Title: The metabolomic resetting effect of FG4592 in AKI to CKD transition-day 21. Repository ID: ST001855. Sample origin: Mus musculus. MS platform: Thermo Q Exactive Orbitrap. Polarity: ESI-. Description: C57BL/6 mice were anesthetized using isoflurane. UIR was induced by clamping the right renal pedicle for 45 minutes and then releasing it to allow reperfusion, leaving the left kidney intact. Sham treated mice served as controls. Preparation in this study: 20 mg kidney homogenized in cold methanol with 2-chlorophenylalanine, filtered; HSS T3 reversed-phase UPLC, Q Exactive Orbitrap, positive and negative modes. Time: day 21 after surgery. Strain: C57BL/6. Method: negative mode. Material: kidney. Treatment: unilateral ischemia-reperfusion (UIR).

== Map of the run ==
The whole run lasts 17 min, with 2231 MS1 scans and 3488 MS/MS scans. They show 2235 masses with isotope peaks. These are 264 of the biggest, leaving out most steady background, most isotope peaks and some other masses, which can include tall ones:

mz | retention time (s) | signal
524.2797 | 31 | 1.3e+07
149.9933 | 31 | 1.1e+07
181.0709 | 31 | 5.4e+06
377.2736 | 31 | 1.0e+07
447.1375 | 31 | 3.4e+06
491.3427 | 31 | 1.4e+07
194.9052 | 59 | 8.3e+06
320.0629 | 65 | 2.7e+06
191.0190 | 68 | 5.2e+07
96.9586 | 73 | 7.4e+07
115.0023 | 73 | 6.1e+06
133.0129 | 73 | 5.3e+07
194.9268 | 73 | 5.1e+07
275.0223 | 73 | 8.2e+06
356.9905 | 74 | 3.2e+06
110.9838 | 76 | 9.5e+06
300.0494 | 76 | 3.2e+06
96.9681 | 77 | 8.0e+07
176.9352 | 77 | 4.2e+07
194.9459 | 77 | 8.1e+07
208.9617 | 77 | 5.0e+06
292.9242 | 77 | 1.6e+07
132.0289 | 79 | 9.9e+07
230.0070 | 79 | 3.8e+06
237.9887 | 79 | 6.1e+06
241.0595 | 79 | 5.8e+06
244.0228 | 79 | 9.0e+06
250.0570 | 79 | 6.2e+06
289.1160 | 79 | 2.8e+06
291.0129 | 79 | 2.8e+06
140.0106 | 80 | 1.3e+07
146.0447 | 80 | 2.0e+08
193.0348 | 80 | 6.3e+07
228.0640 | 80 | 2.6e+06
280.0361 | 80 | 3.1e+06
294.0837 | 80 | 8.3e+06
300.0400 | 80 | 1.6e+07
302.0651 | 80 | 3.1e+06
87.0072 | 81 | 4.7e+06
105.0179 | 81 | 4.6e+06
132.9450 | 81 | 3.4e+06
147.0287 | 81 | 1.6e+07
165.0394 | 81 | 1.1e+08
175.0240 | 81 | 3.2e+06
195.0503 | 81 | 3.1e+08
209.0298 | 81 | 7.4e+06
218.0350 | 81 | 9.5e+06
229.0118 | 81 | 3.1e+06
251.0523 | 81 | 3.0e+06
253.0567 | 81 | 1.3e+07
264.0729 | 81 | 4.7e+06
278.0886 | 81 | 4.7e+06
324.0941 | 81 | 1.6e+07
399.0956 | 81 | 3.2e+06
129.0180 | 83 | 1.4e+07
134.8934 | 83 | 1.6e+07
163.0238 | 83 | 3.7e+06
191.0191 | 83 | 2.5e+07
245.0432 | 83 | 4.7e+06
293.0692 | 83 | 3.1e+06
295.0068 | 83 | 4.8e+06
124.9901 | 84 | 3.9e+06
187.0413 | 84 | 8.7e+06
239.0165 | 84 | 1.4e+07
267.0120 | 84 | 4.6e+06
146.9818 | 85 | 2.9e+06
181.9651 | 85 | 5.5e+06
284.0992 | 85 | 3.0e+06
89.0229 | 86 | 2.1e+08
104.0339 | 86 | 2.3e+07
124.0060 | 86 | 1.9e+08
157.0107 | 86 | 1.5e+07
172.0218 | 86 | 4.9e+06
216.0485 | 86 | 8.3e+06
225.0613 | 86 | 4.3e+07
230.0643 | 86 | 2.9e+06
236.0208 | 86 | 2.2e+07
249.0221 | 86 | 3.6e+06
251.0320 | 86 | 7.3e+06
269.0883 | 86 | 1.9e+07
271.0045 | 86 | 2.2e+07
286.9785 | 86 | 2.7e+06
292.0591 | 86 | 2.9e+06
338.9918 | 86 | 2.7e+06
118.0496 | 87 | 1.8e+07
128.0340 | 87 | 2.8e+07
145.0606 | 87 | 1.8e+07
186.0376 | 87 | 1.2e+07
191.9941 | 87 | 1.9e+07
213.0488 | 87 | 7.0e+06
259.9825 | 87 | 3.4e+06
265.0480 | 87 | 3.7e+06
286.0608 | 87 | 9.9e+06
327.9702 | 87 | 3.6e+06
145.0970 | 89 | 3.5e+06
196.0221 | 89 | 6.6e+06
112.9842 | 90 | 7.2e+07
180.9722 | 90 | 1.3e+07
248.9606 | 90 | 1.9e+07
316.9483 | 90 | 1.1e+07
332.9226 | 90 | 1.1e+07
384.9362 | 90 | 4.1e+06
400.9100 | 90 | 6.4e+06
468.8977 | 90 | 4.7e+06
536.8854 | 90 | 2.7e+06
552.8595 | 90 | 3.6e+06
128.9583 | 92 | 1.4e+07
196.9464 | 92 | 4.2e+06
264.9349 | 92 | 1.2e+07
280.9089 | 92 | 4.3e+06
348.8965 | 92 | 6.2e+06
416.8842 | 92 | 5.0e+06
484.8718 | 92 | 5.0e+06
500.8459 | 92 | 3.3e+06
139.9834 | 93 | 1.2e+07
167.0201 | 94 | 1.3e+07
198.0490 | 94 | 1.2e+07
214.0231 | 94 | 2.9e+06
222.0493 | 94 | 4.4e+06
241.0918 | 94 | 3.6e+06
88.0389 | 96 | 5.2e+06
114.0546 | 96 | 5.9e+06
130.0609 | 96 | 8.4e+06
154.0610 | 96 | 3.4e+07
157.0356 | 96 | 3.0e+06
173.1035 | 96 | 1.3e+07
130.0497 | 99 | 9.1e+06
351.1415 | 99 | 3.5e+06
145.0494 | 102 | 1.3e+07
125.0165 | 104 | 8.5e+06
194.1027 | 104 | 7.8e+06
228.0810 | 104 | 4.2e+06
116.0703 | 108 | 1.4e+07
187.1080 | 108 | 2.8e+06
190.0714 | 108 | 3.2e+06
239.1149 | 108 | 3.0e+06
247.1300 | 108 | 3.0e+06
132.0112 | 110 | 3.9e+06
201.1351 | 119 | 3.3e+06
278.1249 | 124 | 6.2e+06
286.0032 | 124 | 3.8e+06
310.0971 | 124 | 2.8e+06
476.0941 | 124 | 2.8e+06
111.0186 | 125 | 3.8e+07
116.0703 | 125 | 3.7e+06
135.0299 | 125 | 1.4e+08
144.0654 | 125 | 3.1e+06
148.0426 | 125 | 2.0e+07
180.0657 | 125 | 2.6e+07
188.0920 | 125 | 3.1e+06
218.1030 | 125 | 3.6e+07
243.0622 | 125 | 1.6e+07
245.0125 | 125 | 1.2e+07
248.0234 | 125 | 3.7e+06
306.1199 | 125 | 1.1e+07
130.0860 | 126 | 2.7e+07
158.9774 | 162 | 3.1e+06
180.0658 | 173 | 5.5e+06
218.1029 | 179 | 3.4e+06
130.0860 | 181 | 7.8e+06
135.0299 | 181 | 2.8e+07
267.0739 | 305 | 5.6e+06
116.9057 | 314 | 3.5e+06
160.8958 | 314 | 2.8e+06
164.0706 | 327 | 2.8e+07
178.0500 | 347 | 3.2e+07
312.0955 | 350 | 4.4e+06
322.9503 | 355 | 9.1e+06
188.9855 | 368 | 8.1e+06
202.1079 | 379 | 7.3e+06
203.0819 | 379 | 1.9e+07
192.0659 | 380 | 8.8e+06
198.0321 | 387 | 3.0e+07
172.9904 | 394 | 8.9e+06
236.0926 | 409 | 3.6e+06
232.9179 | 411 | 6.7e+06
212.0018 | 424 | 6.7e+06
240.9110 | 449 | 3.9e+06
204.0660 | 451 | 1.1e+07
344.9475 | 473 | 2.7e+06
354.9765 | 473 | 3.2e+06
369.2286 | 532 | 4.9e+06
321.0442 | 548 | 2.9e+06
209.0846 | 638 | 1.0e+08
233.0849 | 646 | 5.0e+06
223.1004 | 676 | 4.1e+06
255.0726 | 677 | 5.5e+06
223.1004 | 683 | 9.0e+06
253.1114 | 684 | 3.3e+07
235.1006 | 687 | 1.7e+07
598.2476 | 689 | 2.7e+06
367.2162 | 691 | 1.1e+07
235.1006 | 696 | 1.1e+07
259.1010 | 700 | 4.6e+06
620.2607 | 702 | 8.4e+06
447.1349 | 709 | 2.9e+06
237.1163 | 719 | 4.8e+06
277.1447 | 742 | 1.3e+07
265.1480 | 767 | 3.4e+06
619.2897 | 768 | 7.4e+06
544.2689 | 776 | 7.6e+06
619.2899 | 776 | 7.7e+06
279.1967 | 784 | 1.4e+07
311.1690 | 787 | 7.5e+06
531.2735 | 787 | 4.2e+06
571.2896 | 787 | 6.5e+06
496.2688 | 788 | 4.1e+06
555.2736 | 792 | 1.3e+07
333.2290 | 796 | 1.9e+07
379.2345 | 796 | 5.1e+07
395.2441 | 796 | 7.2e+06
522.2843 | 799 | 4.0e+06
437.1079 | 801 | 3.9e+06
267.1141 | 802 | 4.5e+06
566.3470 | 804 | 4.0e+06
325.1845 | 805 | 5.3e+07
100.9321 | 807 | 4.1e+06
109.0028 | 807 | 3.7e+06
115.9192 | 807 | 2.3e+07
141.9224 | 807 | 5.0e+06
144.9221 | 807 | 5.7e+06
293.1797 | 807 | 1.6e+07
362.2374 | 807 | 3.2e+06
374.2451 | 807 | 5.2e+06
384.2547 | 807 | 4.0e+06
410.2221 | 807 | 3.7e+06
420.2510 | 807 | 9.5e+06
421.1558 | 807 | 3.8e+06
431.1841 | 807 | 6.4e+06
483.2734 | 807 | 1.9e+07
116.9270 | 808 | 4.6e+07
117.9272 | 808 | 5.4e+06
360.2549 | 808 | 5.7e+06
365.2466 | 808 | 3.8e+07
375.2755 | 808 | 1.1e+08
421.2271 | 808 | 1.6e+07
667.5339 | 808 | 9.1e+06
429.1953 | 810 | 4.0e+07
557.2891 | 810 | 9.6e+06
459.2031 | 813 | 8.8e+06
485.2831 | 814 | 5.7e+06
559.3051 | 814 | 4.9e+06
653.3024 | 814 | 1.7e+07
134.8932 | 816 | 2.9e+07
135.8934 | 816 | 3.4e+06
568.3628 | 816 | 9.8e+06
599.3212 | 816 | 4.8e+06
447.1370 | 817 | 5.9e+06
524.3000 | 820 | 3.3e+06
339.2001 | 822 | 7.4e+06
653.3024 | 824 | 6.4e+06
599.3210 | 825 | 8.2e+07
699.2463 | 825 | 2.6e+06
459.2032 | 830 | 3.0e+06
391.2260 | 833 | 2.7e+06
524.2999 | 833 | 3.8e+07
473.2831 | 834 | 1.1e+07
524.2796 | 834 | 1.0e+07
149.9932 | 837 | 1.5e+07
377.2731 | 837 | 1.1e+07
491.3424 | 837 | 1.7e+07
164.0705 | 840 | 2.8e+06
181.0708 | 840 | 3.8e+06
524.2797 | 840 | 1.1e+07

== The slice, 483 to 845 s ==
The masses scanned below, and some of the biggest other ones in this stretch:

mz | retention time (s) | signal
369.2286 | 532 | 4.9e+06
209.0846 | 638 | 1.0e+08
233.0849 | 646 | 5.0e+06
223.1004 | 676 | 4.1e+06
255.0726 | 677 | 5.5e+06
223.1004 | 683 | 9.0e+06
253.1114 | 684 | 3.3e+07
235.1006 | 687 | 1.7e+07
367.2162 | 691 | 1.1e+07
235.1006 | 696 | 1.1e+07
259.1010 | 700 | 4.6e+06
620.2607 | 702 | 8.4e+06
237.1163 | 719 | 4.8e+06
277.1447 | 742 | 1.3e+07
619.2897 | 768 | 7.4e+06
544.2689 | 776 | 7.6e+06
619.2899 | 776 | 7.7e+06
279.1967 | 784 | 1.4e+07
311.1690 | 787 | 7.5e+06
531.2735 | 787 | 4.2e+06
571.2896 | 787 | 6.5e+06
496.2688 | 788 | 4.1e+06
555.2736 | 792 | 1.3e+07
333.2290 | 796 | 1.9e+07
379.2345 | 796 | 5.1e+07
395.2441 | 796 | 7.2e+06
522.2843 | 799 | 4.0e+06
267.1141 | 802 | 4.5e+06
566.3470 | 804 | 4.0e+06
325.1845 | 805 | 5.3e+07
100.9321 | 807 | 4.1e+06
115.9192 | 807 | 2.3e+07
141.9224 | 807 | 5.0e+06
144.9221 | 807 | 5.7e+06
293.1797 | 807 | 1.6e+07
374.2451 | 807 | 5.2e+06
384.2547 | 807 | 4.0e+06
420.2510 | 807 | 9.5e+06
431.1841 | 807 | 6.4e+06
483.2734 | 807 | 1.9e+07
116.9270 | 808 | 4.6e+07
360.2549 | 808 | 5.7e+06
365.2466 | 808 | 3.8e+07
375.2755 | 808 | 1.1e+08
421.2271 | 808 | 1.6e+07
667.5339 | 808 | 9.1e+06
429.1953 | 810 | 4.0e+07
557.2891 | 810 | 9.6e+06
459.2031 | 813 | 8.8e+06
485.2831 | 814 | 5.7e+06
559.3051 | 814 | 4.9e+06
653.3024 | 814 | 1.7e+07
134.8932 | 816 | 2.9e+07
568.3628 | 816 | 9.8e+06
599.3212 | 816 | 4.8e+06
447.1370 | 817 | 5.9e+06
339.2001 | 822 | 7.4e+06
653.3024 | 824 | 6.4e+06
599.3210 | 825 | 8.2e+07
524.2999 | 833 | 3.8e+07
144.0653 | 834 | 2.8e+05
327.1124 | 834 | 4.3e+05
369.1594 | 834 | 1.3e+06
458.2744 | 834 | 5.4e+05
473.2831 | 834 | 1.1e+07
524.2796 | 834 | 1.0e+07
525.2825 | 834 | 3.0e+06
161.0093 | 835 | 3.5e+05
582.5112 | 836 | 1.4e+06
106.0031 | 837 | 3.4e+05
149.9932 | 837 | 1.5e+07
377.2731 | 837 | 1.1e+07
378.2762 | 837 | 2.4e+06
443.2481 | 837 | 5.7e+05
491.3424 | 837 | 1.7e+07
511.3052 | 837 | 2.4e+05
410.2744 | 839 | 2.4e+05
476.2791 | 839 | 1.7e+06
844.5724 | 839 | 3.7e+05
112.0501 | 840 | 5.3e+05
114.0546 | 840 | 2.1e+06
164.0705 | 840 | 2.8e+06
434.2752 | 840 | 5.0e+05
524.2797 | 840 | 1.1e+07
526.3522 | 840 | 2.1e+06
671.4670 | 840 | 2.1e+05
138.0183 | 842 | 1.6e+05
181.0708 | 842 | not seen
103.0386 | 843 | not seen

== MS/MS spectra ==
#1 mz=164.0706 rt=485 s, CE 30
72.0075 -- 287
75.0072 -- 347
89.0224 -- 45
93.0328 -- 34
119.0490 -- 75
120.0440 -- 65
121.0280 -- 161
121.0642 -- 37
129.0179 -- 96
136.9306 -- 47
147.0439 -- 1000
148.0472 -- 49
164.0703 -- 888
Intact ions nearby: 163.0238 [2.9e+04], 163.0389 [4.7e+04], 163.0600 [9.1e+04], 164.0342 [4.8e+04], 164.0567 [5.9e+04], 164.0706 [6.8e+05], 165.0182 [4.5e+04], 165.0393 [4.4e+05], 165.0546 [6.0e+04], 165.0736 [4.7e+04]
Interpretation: Tentatively Phenylalanine, NC(Cc1ccccc1)C(=O)O (C9H11NO2, [M-H]-). Likely class: Carboxylic acids and derivatives.
Chance of each structure for C9H11NO2 [M-H]-: Phenylalanine, NC(Cc1ccccc1)C(=O)O 53% | something else 47%
Peak assignments: m/z 72.0075 C2H2NO2- (loss of C7H8) | m/z 119.0490 C8H7O- (loss of CH3NO) | m/z 120.0440 C7H6NO- (loss of C2H4O) | m/z 121.0280 C7H5O2- (loss of C2H5N) | m/z 147.0439 C9H7O2- (loss of NH3) | m/z 164.0703 C9H10NO2- precursor

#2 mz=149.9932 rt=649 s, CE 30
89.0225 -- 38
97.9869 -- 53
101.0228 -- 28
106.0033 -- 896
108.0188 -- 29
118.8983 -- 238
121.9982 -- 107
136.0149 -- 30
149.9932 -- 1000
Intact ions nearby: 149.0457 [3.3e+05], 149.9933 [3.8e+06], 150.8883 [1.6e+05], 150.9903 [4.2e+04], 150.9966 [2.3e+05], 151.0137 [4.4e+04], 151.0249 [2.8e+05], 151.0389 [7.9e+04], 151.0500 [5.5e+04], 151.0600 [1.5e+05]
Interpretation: C5N3O3-; most likely C5HN3O3 as [M-H]-. No structure assigned.
Chance of each structure for C5HN3O3 [M-H]-: [1,3]oxazolo[5,4-d]pyrimidine-2,5-dione, O=C1N=CC2=NC(=O)OC2=N1 6% | [1,2]oxazolo[3,4-d]pyridazine-3,7-dione, O=C1N=NC=C2C(=O)ON=C12 5% | something else 89%
Peak assignments: m/z 106.0033 C4N3O- (loss of CO2) | m/z 121.9982 C4N3O2- (loss of CO) | m/z 149.9932 C5N3O3- precursor

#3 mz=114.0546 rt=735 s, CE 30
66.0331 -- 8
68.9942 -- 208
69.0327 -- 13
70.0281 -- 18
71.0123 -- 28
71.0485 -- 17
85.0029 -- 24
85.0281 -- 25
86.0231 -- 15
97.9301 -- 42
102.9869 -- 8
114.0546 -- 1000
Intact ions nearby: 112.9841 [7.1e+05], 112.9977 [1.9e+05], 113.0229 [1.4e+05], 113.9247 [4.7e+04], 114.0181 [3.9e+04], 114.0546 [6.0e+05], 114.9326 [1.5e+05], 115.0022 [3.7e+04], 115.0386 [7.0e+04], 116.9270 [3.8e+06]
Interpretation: Composition C5H8NO2-; not identified further.

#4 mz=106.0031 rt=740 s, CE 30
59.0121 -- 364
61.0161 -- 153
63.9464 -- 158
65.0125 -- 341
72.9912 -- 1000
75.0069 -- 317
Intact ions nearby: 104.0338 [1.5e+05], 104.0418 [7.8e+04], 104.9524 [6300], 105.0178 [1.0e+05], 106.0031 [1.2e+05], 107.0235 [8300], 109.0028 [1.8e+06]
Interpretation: This mass peaks at the same time as that of scan 2, which has this ion among its fragments, so it may be a piece formed before the scan. Going by this scan only: No annotation.

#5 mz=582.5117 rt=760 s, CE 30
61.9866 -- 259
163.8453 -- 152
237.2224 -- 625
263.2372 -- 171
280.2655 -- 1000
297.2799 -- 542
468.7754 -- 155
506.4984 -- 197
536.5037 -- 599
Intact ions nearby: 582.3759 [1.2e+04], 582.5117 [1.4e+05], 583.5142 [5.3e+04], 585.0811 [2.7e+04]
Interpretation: Composition C35H68NO5-; not identified further. Likely class: Sphingolipids.
Peak assignments: m/z 237.2224 C16H29O- | m/z 263.2372 C18H31O- | m/z 297.2799 C19H37O2- | m/z 536.5037 C34H66NO3- (loss of CH2O2)

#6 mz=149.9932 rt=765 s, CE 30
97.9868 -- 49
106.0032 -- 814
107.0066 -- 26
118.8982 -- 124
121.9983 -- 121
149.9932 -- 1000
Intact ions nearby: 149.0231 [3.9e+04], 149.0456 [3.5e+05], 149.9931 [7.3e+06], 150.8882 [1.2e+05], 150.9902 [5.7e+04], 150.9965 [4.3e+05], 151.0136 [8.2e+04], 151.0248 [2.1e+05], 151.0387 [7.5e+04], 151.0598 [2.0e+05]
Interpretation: C5N3O3-; most likely C5HN3O3 as [M-H]-. No structure assigned.
Chance of each structure for C5HN3O3 [M-H]-: [1,3]oxazolo[5,4-d]pyrimidine-2,5-dione, O=C1N=CC2=NC(=O)OC2=N1 6% | [1,2]oxazolo[3,4-d]pyridazine-3,7-dione, O=C1N=NC=C2C(=O)ON=C12 5% | something else 89%
Peak assignments: m/z 106.0032 C4N3O- (loss of CO2) | m/z 121.9983 C4N3O2- (loss of CO) | m/z 149.9932 C5N3O3- precursor

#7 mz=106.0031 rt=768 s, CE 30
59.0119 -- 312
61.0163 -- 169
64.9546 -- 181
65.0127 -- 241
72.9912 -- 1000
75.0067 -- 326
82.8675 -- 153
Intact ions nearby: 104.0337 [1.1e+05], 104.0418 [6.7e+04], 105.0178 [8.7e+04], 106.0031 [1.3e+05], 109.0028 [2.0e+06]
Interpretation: This mass peaks at the same time as that of scan 2, whose fragments include this mass, so it may be a piece broken off in the ion source. Without that clue: No confident match or formula.

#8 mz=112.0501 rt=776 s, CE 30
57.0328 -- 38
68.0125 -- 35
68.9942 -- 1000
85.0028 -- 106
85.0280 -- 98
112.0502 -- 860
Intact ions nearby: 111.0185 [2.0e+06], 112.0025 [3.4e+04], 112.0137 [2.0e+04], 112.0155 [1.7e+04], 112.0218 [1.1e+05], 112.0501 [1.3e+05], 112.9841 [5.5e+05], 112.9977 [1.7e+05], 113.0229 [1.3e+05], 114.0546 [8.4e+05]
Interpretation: Best ion formula, uncertain: C4H6N3O-. The spectrum may be mixed.

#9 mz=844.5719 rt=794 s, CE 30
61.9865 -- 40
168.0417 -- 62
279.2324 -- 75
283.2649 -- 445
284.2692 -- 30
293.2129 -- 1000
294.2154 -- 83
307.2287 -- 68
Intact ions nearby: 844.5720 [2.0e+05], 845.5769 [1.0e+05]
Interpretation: C45H83NO11P-; most likely C44H82NO9P as [M+HCOO]-. No structure assigned.
Peak assignments: m/z 168.0417 C4H11NO4P- | m/z 279.2324 C18H31O2- | m/z 283.2649 C18H35O2-

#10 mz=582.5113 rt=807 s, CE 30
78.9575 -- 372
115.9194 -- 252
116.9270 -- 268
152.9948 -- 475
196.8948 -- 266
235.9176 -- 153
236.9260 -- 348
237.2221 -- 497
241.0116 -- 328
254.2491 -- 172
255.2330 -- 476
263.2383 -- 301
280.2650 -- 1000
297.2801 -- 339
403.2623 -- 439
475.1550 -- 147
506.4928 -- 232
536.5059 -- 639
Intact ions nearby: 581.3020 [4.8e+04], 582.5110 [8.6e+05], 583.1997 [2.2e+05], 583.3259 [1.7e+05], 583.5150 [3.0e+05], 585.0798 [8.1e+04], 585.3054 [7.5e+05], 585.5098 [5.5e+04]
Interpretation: Best ion formula, uncertain: C35H68NO5-.
Peak assignments: m/z 237.2221 C16H29O- | m/z 254.2491 C16H32NO- | m/z 255.2330 C16H31O2- | m/z 263.2383 C18H31O- | m/z 280.2650 C18H34NO- | m/z 297.2801 C19H37O2- | m/z 506.4928 C33H64NO2- (loss of C2H4O3) | m/z 536.5059 C34H66NO3- (loss of CH2O2)

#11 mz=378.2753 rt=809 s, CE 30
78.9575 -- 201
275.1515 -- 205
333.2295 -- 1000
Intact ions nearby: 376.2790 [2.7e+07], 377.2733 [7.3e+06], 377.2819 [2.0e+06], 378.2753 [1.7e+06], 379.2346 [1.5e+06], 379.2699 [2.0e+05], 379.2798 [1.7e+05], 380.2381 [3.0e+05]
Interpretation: Tentative formulas, best first: C21H36N3O3-, score 0.65.

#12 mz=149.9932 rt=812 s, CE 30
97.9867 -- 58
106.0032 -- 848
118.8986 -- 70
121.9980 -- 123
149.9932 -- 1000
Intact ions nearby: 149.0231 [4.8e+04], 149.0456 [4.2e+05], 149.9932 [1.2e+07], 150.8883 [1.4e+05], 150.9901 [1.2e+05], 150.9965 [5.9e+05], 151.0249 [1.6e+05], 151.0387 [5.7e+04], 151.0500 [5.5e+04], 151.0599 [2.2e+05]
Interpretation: C5N3O3-; most likely C5HN3O3 as [M-H]-. No structure assigned.
Chance of each structure for C5HN3O3 [M-H]-: [1,3]oxazolo[5,4-d]pyrimidine-2,5-dione, O=C1N=CC2=NC(=O)OC2=N1 6% | [1,2]oxazolo[3,4-d]pyridazine-3,7-dione, O=C1N=NC=C2C(=O)ON=C12 5% | something else 89%
Peak assignments: m/z 106.0032 C4N3O- (loss of CO2) | m/z 121.9980 C4N3O2- (loss of CO) | m/z 149.9932 C5N3O3- precursor

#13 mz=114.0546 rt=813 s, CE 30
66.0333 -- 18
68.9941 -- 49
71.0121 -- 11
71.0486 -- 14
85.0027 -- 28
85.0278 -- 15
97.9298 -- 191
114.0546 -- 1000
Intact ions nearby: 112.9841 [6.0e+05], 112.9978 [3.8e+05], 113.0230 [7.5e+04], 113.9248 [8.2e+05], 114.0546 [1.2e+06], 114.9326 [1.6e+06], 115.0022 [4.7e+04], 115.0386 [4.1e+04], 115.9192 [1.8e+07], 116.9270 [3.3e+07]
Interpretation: Best ion formula, uncertain: C5H8NO2-.

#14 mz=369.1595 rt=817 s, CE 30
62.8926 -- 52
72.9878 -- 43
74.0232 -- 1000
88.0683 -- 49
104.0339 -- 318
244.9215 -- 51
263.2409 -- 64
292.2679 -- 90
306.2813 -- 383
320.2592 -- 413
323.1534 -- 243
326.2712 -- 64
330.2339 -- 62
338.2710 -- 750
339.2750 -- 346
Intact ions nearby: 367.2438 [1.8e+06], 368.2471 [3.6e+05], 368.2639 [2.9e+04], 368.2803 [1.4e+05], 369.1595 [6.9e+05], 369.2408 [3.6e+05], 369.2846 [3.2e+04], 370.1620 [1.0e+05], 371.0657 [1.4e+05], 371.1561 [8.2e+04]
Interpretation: Neutral losses: CH2O2 to 323.1534. Small ions: 104.0339 C3H6NO3-, 74.0232 C2H4NO2-.

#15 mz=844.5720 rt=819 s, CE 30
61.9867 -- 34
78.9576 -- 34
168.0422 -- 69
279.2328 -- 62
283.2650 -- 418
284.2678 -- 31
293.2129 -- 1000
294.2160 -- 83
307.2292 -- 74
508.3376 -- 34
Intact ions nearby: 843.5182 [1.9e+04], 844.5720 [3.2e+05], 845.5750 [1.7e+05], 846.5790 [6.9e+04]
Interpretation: C45H83NO11P-; most likely C44H82NO9P as [M+HCOO]-. No structure assigned.
Peak assignments: m/z 279.2328 C18H31O2- | m/z 283.2650 C18H35O2-

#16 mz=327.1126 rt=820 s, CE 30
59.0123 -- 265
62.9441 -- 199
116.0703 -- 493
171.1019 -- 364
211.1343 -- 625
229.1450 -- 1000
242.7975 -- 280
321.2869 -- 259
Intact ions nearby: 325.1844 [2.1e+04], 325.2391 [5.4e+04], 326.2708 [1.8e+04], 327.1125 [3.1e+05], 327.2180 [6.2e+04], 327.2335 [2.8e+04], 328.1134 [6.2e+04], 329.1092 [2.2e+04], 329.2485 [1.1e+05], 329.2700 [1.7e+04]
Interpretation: Small ions: 116.0703 C5H10NO2-, 59.0123 C2H3O2-. Tentative formulas, best first: C13H19N4O4S-, score 0.21.

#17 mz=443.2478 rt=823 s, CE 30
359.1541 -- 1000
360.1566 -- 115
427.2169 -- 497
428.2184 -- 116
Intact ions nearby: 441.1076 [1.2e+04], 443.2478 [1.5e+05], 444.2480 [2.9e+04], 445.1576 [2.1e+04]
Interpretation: Tentative formulas, best first: C19H39O11-, score 0.68. If C19H39O11-: fragments: 427.2169 C18H35O11-, 359.1541 C13H27O11-.

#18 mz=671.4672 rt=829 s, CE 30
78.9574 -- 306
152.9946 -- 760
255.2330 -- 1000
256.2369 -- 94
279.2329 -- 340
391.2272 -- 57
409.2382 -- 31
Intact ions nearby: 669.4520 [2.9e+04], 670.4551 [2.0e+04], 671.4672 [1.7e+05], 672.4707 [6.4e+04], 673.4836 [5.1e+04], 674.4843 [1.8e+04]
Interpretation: C37H68O8P-; most likely C37H69O8P as [M-H]-. No structure assigned. Likely class: Glycerophospholipids.
Peak assignments: m/z 78.9574 O3P- | m/z 152.9946 C3H6O5P- | m/z 255.2330 C16H31O2- | m/z 279.2329 C18H31O2-

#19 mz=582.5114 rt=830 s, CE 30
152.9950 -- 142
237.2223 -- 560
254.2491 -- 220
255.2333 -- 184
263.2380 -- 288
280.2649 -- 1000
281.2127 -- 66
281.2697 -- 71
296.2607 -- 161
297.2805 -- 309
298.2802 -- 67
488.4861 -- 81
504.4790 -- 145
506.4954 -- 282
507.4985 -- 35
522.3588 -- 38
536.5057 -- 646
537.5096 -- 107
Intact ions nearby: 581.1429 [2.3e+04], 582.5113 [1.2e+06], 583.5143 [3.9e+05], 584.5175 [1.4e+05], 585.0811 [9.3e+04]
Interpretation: Composition C35H68NO5-; not identified further. Likely class: Sphingolipids.
Peak assignments: m/z 237.2223 C16H29O- | m/z 254.2491 C16H32NO- | m/z 255.2333 C16H31O2- | m/z 263.2380 C18H31O- | m/z 280.2649 C18H34NO- | m/z 297.2805 C19H37O2- | m/z 504.4790 C33H62NO2- (loss of C2H6O3) | m/z 506.4954 C33H64NO2- (loss of C2H4O3) | m/z 536.5057 C34H66NO3- (loss of CH2O2)

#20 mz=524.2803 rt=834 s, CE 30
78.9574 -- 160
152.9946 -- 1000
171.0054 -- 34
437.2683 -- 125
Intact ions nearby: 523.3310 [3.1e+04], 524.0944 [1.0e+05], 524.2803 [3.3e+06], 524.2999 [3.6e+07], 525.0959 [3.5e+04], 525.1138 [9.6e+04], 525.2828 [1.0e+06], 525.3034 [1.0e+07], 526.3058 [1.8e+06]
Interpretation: C27H43NO7P-; most likely C27H44NO7P as [M-H]-. No structure assigned. Likely class: Glycerophospholipids. The spectrum may be mixed.
Peak assignments: m/z 78.9574 O3P- | m/z 152.9946 C3H6O5P-

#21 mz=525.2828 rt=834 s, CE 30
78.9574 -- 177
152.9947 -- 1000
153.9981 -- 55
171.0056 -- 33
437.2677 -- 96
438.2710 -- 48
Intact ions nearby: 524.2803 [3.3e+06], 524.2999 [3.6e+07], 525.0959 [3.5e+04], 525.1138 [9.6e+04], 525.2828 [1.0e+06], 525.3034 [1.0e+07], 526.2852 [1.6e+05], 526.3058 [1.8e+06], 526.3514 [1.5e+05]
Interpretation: C27H43NO7P-; most likely C27H44NO7P as [M-H]-. No structure assigned. What was isolated is the M+1 isotope of that ion. The spectrum may be mixed.

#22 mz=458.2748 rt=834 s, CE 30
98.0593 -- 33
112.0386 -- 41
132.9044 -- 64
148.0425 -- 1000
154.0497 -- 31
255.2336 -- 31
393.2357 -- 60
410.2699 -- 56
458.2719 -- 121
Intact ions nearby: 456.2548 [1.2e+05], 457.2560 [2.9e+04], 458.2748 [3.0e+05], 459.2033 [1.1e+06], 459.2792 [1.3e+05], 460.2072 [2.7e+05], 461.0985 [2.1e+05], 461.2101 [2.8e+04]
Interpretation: C27H40NO3S-; most likely C27H41NO3S as [M-H]-. No structure assigned. Likely class: Carboxylic acids and derivatives.
Peak assignments: m/z 112.0386 C5H6NO2- | m/z 148.0425 C5H10NO2S- | m/z 393.2357 C26H33O3- | m/z 458.2719 C27H40NO3S- precursor

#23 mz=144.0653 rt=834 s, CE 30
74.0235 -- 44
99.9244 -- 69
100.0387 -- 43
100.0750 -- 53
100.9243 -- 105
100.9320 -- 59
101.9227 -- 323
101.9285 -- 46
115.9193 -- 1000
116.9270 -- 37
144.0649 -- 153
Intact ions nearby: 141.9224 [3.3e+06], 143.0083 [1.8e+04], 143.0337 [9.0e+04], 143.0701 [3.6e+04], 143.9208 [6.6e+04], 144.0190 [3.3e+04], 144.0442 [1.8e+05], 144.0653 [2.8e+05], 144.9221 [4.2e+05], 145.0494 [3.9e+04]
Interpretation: C6H10NO3-; most likely C6H11NO3 as [M-H]-. No structure assigned. Much of the strong signal is not assigned to this ion. The spectrum may be mixed.

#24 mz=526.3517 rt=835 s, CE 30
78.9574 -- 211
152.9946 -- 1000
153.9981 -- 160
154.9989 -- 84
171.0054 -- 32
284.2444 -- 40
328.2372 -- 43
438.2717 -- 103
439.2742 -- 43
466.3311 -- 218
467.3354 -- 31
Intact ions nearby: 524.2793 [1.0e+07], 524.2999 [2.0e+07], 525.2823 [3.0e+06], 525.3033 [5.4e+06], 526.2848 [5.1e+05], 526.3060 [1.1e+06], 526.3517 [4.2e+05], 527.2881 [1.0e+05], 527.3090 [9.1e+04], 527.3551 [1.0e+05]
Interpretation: C25H53NO8P-; most likely C24H52NO6P as [M+HCOO]-. No structure assigned. Likely class: Glycerophospholipids. This scan alone may not settle the call. The spectrum may be mixed.
Peak assignments: m/z 78.9574 O3P- | m/z 152.9946 C3H6O5P- | m/z 438.2717 C24H41NO4P-

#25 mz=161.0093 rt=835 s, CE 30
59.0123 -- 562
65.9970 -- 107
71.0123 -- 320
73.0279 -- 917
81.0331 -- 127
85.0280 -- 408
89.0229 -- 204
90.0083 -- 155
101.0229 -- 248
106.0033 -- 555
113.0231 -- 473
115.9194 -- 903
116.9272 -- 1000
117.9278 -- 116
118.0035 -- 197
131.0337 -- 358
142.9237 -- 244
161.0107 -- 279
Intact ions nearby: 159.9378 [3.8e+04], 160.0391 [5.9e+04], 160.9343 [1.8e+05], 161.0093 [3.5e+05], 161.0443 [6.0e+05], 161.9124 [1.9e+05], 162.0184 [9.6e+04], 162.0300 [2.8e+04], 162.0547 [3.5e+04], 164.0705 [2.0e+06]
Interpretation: Small ions: 89.0229 C3H5O3-, 73.0279 C3H5O2-, 71.0123 C3H3O2-, 59.0123 C2H3O2-. The spectrum may be mixed.

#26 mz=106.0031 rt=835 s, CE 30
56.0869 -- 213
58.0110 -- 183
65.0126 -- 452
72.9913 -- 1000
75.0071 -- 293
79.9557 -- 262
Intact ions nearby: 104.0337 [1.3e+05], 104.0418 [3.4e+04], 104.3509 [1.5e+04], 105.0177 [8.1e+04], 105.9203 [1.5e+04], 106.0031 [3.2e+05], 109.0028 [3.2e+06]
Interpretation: This mass peaks at the same time as that of scan 2, whose fragments include this mass, so it may be a piece broken off in the ion source. From this scan alone: Unassigned.

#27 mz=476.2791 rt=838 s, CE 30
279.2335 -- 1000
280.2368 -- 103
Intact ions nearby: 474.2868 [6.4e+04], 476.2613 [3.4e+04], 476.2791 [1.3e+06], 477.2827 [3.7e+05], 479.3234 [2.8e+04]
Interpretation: lysophosphatidylethanolamine; LPE 18:2; C23H44NO7P; [M-H]-. Double-bond position and branching are not determined.
Peak assignments: m/z 279.2335 C18H31O2-

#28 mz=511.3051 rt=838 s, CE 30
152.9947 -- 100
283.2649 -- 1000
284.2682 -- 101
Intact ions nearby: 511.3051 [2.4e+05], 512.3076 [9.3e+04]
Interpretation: A weak lead: LPG 18:0, C24H49O9P, [M-H]-.
Peak assignments: m/z 152.9947 C3H6O5P- | m/z 283.2649 C18H35O2-

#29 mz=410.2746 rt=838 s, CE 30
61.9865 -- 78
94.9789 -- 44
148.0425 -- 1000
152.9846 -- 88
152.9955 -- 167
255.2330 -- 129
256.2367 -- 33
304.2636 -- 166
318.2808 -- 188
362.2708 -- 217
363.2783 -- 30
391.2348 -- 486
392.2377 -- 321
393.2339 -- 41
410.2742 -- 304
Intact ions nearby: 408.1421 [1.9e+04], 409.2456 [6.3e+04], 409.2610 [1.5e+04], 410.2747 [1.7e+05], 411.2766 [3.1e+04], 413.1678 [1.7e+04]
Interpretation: A weak lead: FA 18:2 amide of methionine, C23H41NO3S, [M-H]-.
Peak assignments: m/z 94.9789 CH3O3S- | m/z 148.0425 C5H10NO2S- | m/z 255.2330 C16H31O2- | m/z 410.2742 C23H40NO3S- precursor

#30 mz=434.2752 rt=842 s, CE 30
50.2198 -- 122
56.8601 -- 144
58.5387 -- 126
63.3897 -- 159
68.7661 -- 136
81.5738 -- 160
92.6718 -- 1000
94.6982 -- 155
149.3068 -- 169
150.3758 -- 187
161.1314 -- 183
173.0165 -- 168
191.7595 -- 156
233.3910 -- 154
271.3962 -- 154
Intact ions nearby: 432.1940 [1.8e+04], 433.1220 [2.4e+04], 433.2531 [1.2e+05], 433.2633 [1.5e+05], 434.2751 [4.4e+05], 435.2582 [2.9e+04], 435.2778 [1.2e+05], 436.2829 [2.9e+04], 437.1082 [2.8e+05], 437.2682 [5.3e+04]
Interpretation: Composition C25H40NO3S-; not identified further. This scan alone may not settle the call. Much of the strong signal is not assigned to this ion.

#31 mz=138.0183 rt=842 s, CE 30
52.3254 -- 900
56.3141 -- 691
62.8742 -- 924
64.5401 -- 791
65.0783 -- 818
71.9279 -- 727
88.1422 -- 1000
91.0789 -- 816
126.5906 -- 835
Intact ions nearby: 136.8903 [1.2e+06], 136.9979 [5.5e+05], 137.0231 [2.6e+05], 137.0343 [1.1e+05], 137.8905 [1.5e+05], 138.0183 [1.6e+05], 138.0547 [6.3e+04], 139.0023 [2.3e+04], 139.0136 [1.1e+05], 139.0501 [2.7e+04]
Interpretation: Best ion formula, uncertain: C6H4NO3-. Much of the strong signal is not assigned to this ion. The spectrum may be mixed.

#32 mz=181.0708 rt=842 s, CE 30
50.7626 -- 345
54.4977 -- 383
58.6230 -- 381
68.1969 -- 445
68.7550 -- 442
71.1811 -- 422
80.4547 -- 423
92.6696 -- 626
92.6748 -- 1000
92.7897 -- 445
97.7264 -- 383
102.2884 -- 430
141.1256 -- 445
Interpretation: Composition C6H13O6-; not identified further. This scan alone may not settle the call. Much of the strong signal is not assigned to this ion.

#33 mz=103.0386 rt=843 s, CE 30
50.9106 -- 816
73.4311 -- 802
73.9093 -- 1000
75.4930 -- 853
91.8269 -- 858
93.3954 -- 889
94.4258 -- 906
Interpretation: Composition C4H7O3-; not identified further. This scan alone may not settle the call. Much of the strong signal is not assigned to this ion.

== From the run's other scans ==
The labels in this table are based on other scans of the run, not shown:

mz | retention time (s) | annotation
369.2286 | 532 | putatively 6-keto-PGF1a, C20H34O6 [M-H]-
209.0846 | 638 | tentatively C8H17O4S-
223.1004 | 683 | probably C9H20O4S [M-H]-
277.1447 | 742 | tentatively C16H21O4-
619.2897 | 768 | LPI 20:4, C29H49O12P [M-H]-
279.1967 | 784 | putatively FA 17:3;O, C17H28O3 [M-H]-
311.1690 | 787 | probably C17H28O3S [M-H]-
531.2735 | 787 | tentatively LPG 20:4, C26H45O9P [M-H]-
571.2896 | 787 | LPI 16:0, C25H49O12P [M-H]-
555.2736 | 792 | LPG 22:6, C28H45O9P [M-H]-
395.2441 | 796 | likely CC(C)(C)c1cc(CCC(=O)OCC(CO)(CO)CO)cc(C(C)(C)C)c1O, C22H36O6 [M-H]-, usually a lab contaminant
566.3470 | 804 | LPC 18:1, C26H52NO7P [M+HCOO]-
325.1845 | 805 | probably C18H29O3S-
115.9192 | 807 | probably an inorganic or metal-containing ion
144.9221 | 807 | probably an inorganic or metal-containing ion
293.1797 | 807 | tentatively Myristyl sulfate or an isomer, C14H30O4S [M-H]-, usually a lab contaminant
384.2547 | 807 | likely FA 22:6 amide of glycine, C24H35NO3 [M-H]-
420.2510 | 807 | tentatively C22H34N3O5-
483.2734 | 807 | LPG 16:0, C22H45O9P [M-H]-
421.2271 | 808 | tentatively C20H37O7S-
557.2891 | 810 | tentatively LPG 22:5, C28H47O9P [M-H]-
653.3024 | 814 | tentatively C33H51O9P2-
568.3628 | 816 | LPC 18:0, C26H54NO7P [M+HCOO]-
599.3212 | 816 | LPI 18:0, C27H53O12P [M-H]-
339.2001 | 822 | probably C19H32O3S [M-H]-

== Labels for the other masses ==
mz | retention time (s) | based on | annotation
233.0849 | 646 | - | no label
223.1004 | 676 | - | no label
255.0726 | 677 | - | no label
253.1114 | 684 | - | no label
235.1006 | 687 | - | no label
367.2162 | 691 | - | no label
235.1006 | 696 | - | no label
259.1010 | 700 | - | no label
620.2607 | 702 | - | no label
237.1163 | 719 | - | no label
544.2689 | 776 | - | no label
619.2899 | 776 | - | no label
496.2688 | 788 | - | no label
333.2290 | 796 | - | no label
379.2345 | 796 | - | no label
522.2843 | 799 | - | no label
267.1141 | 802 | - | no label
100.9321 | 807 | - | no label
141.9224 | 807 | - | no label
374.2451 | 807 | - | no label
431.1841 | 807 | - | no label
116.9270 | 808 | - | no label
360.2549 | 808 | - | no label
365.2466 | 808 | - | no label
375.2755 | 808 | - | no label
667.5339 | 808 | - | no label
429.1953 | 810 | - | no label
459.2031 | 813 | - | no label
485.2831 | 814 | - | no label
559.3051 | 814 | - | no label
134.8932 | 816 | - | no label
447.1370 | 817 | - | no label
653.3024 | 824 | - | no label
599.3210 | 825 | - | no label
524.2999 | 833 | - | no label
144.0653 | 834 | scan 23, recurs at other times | probably C6H11NO3 [M-H]- (the spectrum may be mixed) (perhaps background, or a peak's tail)
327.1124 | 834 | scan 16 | no label
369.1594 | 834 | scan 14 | no label
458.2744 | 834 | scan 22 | probably C27H41NO3S [M-H]-
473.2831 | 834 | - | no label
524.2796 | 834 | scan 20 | probably C27H44NO7P [M-H]- (the spectrum may be mixed)
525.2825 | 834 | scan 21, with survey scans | probably an isotope peak of 524.2796
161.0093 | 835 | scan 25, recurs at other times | no label (perhaps background, or a peak's tail)
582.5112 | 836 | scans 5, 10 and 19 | C35H68NO5-
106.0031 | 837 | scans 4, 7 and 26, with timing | probably an in-source fragment of the molecule that gives 149.9932 (C5HN3O3)
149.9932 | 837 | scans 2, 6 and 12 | probably C5HN3O3 [M-H]-
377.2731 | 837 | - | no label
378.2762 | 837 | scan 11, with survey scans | probably an isotope peak of 377.2731
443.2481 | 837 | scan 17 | no label
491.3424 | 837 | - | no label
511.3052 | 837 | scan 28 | tentatively LPG 18:0, C24H49O9P [M-H]-
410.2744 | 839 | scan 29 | tentatively FA 18:2 amide of methionine, C23H41NO3S [M-H]-
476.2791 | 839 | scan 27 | LPE 18:2, C23H44NO7P [M-H]-
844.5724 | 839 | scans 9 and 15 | probably C44H82NO9P [M+HCOO]-
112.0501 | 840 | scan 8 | tentatively C4H6N3O- (the spectrum may be mixed)
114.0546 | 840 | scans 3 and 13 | probably C5H8NO2-
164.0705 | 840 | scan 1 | tentatively Phenylalanine, C9H11NO2 [M-H]-
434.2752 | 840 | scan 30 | probably C25H40NO3S- (the spectrum may be mixed)
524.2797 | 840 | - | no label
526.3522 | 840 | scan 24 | probably C24H52NO6P [M+HCOO]- (the spectrum may be mixed)
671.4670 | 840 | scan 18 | probably C37H69O8P [M-H]-
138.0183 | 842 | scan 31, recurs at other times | tentatively C6H4NO3- (the spectrum may be mixed) (perhaps background, or a peak's tail)
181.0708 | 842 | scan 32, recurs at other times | probably C6H13O6- (the spectrum may be mixed) (not in the survey scan, so doubtful) (perhaps background, or a peak's tail)
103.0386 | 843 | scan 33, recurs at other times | probably C4H7O3- (the spectrum may be mixed) (not in the survey scan, so doubtful) (perhaps background, or a peak's tail)

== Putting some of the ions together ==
- At 837 s, 2 masses probably come from one molecule, C5HN3O3: 149.9932 [M-H]- and 106.0031 fragment.